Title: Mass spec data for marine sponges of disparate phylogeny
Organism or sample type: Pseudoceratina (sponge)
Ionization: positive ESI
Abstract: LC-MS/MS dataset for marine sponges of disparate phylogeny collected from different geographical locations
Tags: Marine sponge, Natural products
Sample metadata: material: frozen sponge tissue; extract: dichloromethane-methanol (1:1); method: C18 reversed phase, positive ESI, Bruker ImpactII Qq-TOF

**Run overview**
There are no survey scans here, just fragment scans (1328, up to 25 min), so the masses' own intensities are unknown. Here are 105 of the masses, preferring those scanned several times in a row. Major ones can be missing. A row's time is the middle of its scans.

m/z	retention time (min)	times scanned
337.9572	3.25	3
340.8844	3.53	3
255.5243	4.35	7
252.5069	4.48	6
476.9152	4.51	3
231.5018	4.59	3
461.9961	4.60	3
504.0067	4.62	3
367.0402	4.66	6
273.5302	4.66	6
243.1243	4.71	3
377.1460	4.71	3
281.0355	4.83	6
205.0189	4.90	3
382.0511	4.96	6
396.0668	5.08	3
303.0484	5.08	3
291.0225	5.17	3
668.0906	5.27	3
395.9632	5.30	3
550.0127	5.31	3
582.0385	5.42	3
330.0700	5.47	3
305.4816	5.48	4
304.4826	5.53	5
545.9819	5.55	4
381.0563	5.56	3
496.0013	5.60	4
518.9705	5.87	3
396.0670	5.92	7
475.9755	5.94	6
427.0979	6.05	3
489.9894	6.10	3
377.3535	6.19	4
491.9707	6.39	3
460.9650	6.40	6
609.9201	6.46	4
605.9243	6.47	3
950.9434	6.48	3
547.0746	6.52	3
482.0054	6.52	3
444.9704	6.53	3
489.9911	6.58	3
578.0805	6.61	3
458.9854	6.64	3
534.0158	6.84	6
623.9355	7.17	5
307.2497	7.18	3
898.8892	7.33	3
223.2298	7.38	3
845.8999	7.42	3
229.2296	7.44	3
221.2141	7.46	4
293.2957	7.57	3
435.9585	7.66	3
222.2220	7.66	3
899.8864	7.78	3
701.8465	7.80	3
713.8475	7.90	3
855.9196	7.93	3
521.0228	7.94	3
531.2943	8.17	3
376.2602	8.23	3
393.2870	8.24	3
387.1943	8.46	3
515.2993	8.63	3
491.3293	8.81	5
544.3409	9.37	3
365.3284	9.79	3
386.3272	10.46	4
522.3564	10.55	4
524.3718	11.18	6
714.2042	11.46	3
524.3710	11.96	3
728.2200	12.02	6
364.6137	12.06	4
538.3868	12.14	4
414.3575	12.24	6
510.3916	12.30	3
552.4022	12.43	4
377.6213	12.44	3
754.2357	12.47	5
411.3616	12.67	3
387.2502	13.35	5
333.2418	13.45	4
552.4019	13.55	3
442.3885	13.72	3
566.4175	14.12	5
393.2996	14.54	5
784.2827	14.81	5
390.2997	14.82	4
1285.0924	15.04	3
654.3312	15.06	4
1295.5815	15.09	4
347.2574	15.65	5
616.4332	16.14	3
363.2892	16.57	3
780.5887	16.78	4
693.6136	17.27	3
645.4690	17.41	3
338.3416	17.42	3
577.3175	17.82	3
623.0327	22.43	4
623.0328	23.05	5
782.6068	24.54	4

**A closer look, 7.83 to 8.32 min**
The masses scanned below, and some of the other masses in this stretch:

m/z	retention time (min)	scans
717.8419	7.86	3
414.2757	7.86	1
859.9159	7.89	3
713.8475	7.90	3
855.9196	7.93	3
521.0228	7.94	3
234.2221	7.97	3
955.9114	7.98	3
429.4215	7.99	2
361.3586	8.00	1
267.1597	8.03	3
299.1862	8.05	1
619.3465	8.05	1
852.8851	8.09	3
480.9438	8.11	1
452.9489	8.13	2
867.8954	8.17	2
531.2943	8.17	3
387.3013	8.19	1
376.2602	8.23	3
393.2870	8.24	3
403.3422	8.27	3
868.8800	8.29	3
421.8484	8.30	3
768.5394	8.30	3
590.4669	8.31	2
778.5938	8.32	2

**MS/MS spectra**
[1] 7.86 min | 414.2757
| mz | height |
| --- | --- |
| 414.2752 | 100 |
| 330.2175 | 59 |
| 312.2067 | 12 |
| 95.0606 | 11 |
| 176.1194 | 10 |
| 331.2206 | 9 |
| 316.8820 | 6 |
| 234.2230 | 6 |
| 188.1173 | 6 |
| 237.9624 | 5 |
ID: Ion formula probably C24H36N3O3+.
Peaks:
  m/z 95.0606 C5H7N2+
  m/z 176.1194 C10H14N3+
  m/z 188.1173 C11H14N3+
  m/z 234.2230 C16H28N+
  m/z 312.2067 C19H26N3O+
  m/z 330.2175 C19H28N3O2+ (loss of C5H8O)
  m/z 414.2752 C24H36N3O3+ precursor
Ranked candidates for C24H35N3O3 [M+H]+:
  CCCC(C)Cc1ncc2c(OC3CCOCC3)ncc(C3CCC(O)CC3)c2n1: 38%
  something else: 62%

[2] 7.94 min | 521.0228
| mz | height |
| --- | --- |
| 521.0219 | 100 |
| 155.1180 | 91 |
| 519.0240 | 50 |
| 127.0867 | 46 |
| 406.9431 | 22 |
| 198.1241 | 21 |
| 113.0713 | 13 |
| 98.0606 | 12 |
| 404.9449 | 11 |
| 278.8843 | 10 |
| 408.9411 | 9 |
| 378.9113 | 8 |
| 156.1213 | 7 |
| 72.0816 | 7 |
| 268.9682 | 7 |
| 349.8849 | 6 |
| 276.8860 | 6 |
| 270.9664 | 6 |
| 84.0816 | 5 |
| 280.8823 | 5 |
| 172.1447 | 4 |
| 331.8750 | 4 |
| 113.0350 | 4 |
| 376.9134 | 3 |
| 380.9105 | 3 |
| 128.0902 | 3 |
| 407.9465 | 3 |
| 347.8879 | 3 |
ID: By mass alone: 113.0713 C5H9N2O+, 84.0816 C5H10N+, 72.0816 C4H10N+. No confident formula. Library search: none.

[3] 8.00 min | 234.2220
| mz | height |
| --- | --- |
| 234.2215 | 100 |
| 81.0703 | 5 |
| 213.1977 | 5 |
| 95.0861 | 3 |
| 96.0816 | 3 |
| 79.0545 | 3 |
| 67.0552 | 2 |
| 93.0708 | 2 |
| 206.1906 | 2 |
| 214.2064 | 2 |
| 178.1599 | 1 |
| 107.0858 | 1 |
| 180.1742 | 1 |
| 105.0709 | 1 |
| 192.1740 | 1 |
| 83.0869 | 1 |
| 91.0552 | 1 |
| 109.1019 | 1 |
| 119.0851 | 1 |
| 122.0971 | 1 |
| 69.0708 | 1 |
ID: C16H28N+; most likely C16H27N as [M+H]+. No structure assigned.
Peaks:
  m/z 67.0552 C5H7+
  m/z 69.0708 C5H9+
  m/z 79.0545 C6H7+
  m/z 81.0703 C6H9+
  m/z 83.0869 C6H11+
  m/z 91.0552 C7H7+
  m/z 93.0708 C7H9+
  m/z 95.0861 C7H11+
  m/z 96.0816 C6H10N+
  m/z 105.0709 C8H9+
  m/z 107.0858 C8H11+
  m/z 109.1019 C8H13+
  m/z 119.0851 C9H11+
  m/z 122.0971 C8H12N+
  m/z 178.1599 C12H20N+ (loss of C4H8)
  m/z 180.1742 C12H22N+ (loss of C4H6)
  m/z 192.1740 C13H22N+ (loss of C3H6)
  m/z 206.1906 C14H24N+ (loss of C2H4)
  m/z 234.2215 C16H28N+ precursor

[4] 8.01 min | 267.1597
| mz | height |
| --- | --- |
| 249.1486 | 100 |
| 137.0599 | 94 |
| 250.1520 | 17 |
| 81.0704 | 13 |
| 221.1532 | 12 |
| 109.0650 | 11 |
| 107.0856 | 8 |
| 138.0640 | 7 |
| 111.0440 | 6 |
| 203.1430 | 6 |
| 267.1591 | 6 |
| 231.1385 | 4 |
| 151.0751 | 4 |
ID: Ion formula C15H23O4+; adduct and structure open.
Peaks:
  m/z 81.0704 C6H9+
  m/z 107.0856 C8H11+
  m/z 109.0650 C7H9O+
  m/z 111.0440 C6H7O2+
  m/z 137.0599 C8H9O2+
  m/z 151.0751 C9H11O2+
  m/z 203.1430 C14H19O+ (loss of CH2O2 + H2O)
  m/z 221.1532 C14H21O2+ (loss of CH2O2)
  m/z 231.1385 C15H19O2+ (loss of 2 H2O)
  m/z 249.1486 C15H21O3+ (loss of H2O)
  m/z 267.1591 C15H23O4+ precursor

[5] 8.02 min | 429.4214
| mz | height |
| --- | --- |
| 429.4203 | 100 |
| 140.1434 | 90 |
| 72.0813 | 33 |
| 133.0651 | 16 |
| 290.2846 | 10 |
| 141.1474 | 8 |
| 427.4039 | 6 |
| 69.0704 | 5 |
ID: [M+H]+ of C29H52N2, probably CC(C)=CCNCCCCN(CC=C(C)C)CC1C(C)=CCC2C(C)(C)CCCC12C.
Peaks:
  m/z 69.0704 C5H9+ (*CC=C(C)C)
  m/z 72.0813 C4H10N+
  m/z 140.1434 C9H18N+ (*CCCCNCC=C(C)C)
  m/z 290.2846 C20H36N+ (*N(CC=C(C)C)CC1C(C)=CCC2C(C)(C)CCCC12C)
  m/z 429.4203 C29H53N2+ precursor
Ranked candidates for C29H52N2 [M+H]+:
  CC(C)=CCNCCCCN(CC=C(C)C)CC1C(C)=CCC2C(C)(C)CCCC12C: 72%
  something else: 28%

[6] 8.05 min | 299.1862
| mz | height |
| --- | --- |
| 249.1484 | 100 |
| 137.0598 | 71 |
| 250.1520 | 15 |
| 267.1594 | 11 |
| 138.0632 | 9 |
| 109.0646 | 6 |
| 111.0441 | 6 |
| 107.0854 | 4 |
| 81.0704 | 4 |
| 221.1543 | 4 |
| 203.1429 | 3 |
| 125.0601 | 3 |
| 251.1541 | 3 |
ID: C16H27O5+; most likely C16H26O5 as [M+H]+. No structure assigned.
Peaks:
  m/z 107.0854 C8H11+
  m/z 109.0646 C7H9O+
  m/z 111.0441 C6H7O2+
  m/z 137.0598 C8H9O2+
  m/z 249.1484 C15H21O3+
  m/z 267.1594 C15H23O4+ (loss of CH4O)
Ranked candidates for C16H26O5 [M+H]+:
  9-(2-methoxy-3,4-dimethyl-5-oxofuran-2-yl)nonanoic acid, COC1(CCCCCCCCC(=O)O)OC(=O)C(C)=C1C (in silico): 13%
  something else: 87%

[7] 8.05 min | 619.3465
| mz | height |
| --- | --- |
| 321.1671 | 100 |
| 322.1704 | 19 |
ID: Comes out with scan 6, and together they fit one molecule, C16H26O5, as [M+H]+ there and [2M+Na]+ here. The ion is then C32H52NaO10+.

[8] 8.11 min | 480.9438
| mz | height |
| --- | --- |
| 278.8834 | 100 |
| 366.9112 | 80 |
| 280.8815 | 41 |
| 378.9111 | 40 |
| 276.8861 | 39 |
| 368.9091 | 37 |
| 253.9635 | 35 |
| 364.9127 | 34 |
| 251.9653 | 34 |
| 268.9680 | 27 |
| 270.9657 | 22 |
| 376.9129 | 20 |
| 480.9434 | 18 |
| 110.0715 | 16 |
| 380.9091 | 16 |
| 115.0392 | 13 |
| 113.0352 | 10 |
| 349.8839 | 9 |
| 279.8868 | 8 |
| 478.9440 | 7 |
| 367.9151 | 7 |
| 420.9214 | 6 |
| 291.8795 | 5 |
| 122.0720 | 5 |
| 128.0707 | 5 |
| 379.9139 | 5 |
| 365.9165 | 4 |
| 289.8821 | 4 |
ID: Likely inorganic or metal-containing ion.

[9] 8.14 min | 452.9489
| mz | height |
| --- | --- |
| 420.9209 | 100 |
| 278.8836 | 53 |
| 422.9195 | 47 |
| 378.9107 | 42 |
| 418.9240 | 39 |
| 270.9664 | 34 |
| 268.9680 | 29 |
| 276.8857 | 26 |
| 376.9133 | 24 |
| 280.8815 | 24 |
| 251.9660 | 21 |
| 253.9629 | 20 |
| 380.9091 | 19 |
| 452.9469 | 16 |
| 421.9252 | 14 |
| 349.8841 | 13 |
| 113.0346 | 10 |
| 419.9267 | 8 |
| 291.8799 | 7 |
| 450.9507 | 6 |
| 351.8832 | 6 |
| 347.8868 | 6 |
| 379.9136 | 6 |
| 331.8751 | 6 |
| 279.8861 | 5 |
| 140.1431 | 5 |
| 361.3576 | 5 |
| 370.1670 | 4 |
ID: Likely inorganic or metal-containing ion.

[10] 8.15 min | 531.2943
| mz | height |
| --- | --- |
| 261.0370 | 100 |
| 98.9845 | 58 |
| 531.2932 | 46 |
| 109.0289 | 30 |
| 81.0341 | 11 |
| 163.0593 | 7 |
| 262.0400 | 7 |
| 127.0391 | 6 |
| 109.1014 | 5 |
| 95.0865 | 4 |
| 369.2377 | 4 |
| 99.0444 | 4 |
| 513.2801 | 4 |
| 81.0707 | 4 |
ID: Formula candidates: C28H44NaO8+, score 0.57. If right, neutral C28H44O8, [M+Na]+. Under C28H44NaO8+: assigned product ions: 369.2377 C22H34NaO3+, 261.0370 C11H10NaO6+, 163.0593 C6H11O5+, 127.0391 C6H7O3+, 109.1014 C8H13+, 109.0289 C6H5O2+, 99.0444 C5H7O2+, 95.0865 C7H11+, 81.0341 C5H5O+. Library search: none.

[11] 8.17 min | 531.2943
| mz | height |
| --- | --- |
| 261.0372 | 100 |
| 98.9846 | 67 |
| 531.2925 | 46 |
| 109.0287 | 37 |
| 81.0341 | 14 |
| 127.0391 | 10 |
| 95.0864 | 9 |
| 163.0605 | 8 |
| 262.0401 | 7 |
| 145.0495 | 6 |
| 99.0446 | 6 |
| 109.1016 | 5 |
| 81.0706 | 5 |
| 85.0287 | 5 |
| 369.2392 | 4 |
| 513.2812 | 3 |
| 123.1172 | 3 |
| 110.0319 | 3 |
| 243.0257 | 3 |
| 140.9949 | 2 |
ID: By mass alone: 109.1016 C8H13+, 95.0864 C7H11+, 85.0287 C4H5O2+, 81.0706 C6H9+. Formula candidates: C23H48O11P+, score 0.50; C28H44NaO8+, score 0.13. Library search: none.

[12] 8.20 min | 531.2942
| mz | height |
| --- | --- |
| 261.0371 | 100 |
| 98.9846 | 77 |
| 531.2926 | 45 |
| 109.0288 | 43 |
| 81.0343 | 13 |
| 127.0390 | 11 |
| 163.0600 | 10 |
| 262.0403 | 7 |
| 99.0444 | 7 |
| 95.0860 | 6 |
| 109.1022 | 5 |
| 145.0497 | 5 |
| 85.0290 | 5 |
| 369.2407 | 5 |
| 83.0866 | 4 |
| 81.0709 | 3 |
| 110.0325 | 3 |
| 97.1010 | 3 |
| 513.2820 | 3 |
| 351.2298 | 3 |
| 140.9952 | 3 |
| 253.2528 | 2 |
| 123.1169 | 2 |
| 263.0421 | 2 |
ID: By mass alone: 109.1022 C8H13+, 95.0860 C7H11+. Formula candidates: C28H44NaO8+, score 0.30. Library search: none.

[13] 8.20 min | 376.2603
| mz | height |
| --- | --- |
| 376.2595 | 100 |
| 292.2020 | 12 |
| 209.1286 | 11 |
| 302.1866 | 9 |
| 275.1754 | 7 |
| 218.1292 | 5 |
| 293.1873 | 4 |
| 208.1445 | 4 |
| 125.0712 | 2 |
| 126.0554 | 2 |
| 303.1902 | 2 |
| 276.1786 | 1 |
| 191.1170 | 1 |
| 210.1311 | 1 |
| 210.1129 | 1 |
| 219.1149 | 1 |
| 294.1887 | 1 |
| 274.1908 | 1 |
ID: [M+H]+ of C21H33N3O3, probably CC(C)(C)C(=O)Nc1cc(NC(=O)C(C)(C)C)cc(NC(=O)C(C)(C)C)c1. Likely class: Benzene and substituted derivatives.
Peaks:
  m/z 125.0712 C6H9N2O+
  m/z 126.0554 C6H8NO2+
  m/z 191.1170 C11H15N2O+
  m/z 208.1445 C11H18N3O+
  m/z 209.1286 C11H17N2O2+
  m/z 210.1129 C11H16NO3+
  m/z 218.1292 C12H16N3O+
  m/z 219.1149 C12H15N2O2+
  m/z 274.1908 C16H24N3O+
  m/z 275.1754 C16H23N2O2+ (*c1cc(NC(=O)C(C)(C)C)cc(NC(=O)C(C)(C)C)c1)
  m/z 292.2020 C16H26N3O2+ (*Nc1cc(NC(=O)C(C)(C)C)cc(NC(=O)C(C)(C)C)c1)
  m/z 293.1873 C16H25N2O3+ (loss of C5H9N)
  m/z 302.1866 C17H24N3O2+ (loss of C4H10O)
  m/z 376.2595 C21H34N3O3+ precursor
Ranked candidates for C21H33N3O3 [M+H]+:
  CC(C)(C)C(=O)Nc1cc(NC(=O)C(C)(C)C)cc(NC(=O)C(C)(C)C)c1: 71%
  something else: 29%

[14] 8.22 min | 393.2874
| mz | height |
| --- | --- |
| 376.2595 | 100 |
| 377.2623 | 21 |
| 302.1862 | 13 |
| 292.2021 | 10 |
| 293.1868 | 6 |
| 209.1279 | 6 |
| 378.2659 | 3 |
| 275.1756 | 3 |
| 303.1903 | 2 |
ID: Comes out with scan 13, and together they fit one molecule, C21H33N3O3, as [M+H]+ there and [M+NH4]+ here. Tentatively CC(C)(C)C(=O)Nc1cc(NC(=O)C(C)(C)C)cc(NC(=O)C(C)(C)C)c1 (C21H33N3O3, [M+NH4]+). Likely class: Benzene and substituted derivatives.
Peaks:
  m/z 209.1279 C11H17N2O2+
  m/z 292.2021 C16H26N3O2+
  m/z 293.1868 C16H25N2O3+
  m/z 376.2595 C21H34N3O3+ (loss of NH3)
Ranked candidates for C21H33N3O3 [M+NH4]+:
  CC(C)(C)C(=O)Nc1cc(NC(=O)C(C)(C)C)cc(NC(=O)C(C)(C)C)c1: 67%
  N-[3,5-bis(2-methylbutanoylamino)phenyl]-2-methylbutanamide, CCC(C)C(=O)Nc1cc(NC(=O)C(C)CC)cc(NC(=O)C(C)CC)c1: 5%
  something else: 28%

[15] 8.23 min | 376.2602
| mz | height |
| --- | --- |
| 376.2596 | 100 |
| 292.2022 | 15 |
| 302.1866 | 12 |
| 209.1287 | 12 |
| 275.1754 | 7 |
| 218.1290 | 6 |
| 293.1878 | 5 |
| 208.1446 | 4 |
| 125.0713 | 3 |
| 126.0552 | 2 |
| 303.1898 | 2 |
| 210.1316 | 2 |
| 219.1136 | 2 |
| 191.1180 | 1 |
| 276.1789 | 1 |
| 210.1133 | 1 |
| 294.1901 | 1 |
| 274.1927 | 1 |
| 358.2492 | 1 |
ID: [M+H]+ of C21H33N3O3, probably CC(C)(C)C(=O)Nc1cc(NC(=O)C(C)(C)C)cc(NC(=O)C(C)(C)C)c1. Likely class: Benzene and substituted derivatives.
Peaks:
  m/z 125.0713 C6H9N2O+
  m/z 126.0552 C6H8NO2+
  m/z 191.1180 C11H15N2O+
  m/z 208.1446 C11H18N3O+
  m/z 209.1287 C11H17N2O2+
  m/z 210.1133 C11H16NO3+
  m/z 218.1290 C12H16N3O+
  m/z 219.1136 C12H15N2O2+
  m/z 274.1927 C16H24N3O+
  m/z 275.1754 C16H23N2O2+ (*c1cc(NC(=O)C(C)(C)C)cc(NC(=O)C(C)(C)C)c1)
  m/z 292.2022 C16H26N3O2+ (*Nc1cc(NC(=O)C(C)(C)C)cc(NC(=O)C(C)(C)C)c1)
  m/z 302.1866 C17H24N3O2+ (loss of C4H10O)
  m/z 358.2492 C21H32N3O2+ (loss of H2O)
  m/z 376.2596 C21H34N3O3+ precursor
Ranked candidates for C21H33N3O3 [M+H]+:
  CC(C)(C)C(=O)Nc1cc(NC(=O)C(C)(C)C)cc(NC(=O)C(C)(C)C)c1: 71%
  something else: 29%

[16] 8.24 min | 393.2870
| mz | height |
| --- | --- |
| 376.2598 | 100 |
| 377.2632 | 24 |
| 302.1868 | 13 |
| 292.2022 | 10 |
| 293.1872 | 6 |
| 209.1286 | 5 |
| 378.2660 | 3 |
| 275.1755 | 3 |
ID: Comes out with scan 13, and together they fit one molecule, C21H33N3O3, as [M+H]+ there and [M+NH4]+ here. Tentatively CC(C)(C)C(=O)Nc1cc(NC(=O)C(C)(C)C)cc(NC(=O)C(C)(C)C)c1 (C21H33N3O3, [M+NH4]+). Likely class: Benzene and substituted derivatives.
Peaks:
  m/z 209.1286 C11H17N2O2+
  m/z 292.2022 C16H26N3O2+
  m/z 293.1872 C16H25N2O3+
  m/z 376.2598 C21H34N3O3+ (loss of NH3)
Ranked candidates for C21H33N3O3 [M+NH4]+:
  CC(C)(C)C(=O)Nc1cc(NC(=O)C(C)(C)C)cc(NC(=O)C(C)(C)C)c1: 67%
  N-[3,5-bis(2-methylbutanoylamino)phenyl]-2-methylbutanamide, CCC(C)C(=O)Nc1cc(NC(=O)C(C)CC)cc(NC(=O)C(C)CC)c1: 5%
  something else: 28%

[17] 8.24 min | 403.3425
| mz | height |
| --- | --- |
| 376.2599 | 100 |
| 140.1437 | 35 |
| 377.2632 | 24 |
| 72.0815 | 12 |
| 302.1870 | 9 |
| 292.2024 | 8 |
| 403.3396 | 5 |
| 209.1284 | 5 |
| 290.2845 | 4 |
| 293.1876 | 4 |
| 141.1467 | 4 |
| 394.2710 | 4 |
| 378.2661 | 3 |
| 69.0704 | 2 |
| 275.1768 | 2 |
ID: By mass alone: 140.1437 C9H18N+, 72.0815 C4H10N+. No confident formula. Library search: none.

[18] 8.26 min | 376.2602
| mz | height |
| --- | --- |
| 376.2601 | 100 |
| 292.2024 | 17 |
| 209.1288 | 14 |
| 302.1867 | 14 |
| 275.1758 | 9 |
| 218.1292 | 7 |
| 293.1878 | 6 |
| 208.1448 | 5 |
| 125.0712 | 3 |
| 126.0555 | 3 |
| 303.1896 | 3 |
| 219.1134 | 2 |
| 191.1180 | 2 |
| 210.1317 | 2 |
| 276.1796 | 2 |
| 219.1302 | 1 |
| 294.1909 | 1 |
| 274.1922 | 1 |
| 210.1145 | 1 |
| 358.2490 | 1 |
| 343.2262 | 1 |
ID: [M+H]+ of C21H33N3O3, probably CC(C)(C)C(=O)Nc1cc(NC(=O)C(C)(C)C)cc(NC(=O)C(C)(C)C)c1. Likely class: Benzene and substituted derivatives.
Peaks:
  m/z 125.0712 C6H9N2O+
  m/z 126.0555 C6H8NO2+
  m/z 191.1180 C11H15N2O+
  m/z 208.1448 C11H18N3O+
  m/z 209.1288 C11H17N2O2+
  m/z 210.1145 C11H16NO3+
  m/z 218.1292 C12H16N3O+
  m/z 219.1134 C12H15N2O2+
  m/z 274.1922 C16H24N3O+
  m/z 275.1758 C16H23N2O2+ (*c1cc(NC(=O)C(C)(C)C)cc(NC(=O)C(C)(C)C)c1)
  m/z 292.2024 C16H26N3O2+ (*Nc1cc(NC(=O)C(C)(C)C)cc(NC(=O)C(C)(C)C)c1)
  m/z 302.1867 C17H24N3O2+ (loss of C4H10O)
  m/z 358.2490 C21H32N3O2+ (loss of H2O)
  m/z 376.2601 C21H34N3O3+ precursor
Ranked candidates for C21H33N3O3 [M+H]+:
  CC(C)(C)C(=O)Nc1cc(NC(=O)C(C)(C)C)cc(NC(=O)C(C)(C)C)c1: 71%
  something else: 29%

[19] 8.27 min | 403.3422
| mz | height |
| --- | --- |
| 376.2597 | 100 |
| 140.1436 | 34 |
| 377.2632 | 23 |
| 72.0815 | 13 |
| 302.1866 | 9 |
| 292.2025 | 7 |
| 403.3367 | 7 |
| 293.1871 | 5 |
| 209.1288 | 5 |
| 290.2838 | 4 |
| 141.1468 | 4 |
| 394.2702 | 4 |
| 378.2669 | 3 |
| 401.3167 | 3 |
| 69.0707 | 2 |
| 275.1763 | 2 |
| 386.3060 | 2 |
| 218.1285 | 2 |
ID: By mass alone: 140.1436 C9H18N+, 72.0815 C4H10N+. No confident formula. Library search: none.

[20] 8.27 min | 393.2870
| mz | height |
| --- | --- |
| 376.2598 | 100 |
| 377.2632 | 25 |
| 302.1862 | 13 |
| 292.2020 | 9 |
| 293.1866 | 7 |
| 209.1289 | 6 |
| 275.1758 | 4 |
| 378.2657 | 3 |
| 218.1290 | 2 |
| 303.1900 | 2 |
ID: Comes out with scan 13, and together they fit one molecule, C21H33N3O3, as [M+H]+ there and [M+NH4]+ here. Tentatively CC(C)(C)C(=O)Nc1cc(NC(=O)C(C)(C)C)cc(NC(=O)C(C)(C)C)c1 (C21H33N3O3, [M+NH4]+). Likely class: Benzene and substituted derivatives.
Peaks:
  m/z 209.1289 C11H17N2O2+
  m/z 292.2020 C16H26N3O2+
  m/z 293.1866 C16H25N2O3+
  m/z 376.2598 C21H34N3O3+ (loss of NH3)
Ranked candidates for C21H33N3O3 [M+NH4]+:
  CC(C)(C)C(=O)Nc1cc(NC(=O)C(C)(C)C)cc(NC(=O)C(C)(C)C)c1: 67%
  N-[3,5-bis(2-methylbutanoylamino)phenyl]-2-methylbutanamide, CCC(C)C(=O)Nc1cc(NC(=O)C(C)CC)cc(NC(=O)C(C)CC)c1: 5%
  something else: 28%

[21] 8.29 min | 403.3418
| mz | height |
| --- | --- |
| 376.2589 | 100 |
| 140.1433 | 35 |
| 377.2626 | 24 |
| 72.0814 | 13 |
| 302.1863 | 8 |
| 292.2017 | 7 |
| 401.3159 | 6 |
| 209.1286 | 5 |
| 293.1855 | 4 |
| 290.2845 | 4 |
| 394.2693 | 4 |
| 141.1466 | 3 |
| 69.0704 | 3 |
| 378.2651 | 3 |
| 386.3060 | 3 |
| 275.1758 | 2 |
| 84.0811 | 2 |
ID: By mass alone: 140.1433 C9H18N+, 72.0814 C4H10N+. No confident formula. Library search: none.

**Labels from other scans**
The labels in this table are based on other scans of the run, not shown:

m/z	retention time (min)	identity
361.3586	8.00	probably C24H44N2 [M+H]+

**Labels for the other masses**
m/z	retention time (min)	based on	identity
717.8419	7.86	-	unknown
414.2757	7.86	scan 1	tentatively C24H36N3O3+
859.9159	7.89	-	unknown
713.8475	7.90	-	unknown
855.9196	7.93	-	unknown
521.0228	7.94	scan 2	unknown
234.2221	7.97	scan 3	probably C16H27N [M+H]+
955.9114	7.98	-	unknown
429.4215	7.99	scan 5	likely CC(C)=CCNCCCCN(CC=C(C)C)CC1C(C)=CCC2C(C)(C)CCCC12C, C29H52N2 [M+H]+
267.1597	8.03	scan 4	C15H23O4+
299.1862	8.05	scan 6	probably C16H26O5 [M+H]+
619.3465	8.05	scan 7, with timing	probably [2M+Na]+ of the molecule that gives 299.1862 (C16H26O5)
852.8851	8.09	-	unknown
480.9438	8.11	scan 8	probably an inorganic or metal-containing ion
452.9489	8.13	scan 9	probably an inorganic or metal-containing ion
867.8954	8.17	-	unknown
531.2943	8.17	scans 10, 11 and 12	unknown
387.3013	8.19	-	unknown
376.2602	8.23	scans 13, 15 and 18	likely CC(C)(C)C(=O)Nc1cc(NC(=O)C(C)(C)C)cc(NC(=O)C(C)(C)C)c1, C21H33N3O3 [M+H]+, usually a lab contaminant
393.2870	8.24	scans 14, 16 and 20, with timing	probably [M+NH4]+ of the molecule that gives 376.2602 (C21H33N3O3), usually a lab contaminant
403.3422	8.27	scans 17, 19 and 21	unknown
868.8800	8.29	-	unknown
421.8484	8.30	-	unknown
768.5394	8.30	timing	probably [2M+NH4]+ of the molecule that gives 376.2602 (C21H33N3O3), usually a lab contaminant
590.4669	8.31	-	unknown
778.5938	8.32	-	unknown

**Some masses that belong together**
- At 8.05 min, 2 masses probably come from one molecule, C16H26O5: 299.1862 [M+H]+ and 619.3465 [2M+Na]+.
- At 8.23 min, 3 masses probably come from one molecule, likely CC(C)(C)C(=O)Nc1cc(NC(=O)C(C)(C)C)cc(NC(=O)C(C)(C)C)c1 (C21H33N3O3), usually a lab contaminant: 376.2602 [M+H]+, 393.2870 [M+NH4]+ and 768.5394 [2M+NH4]+.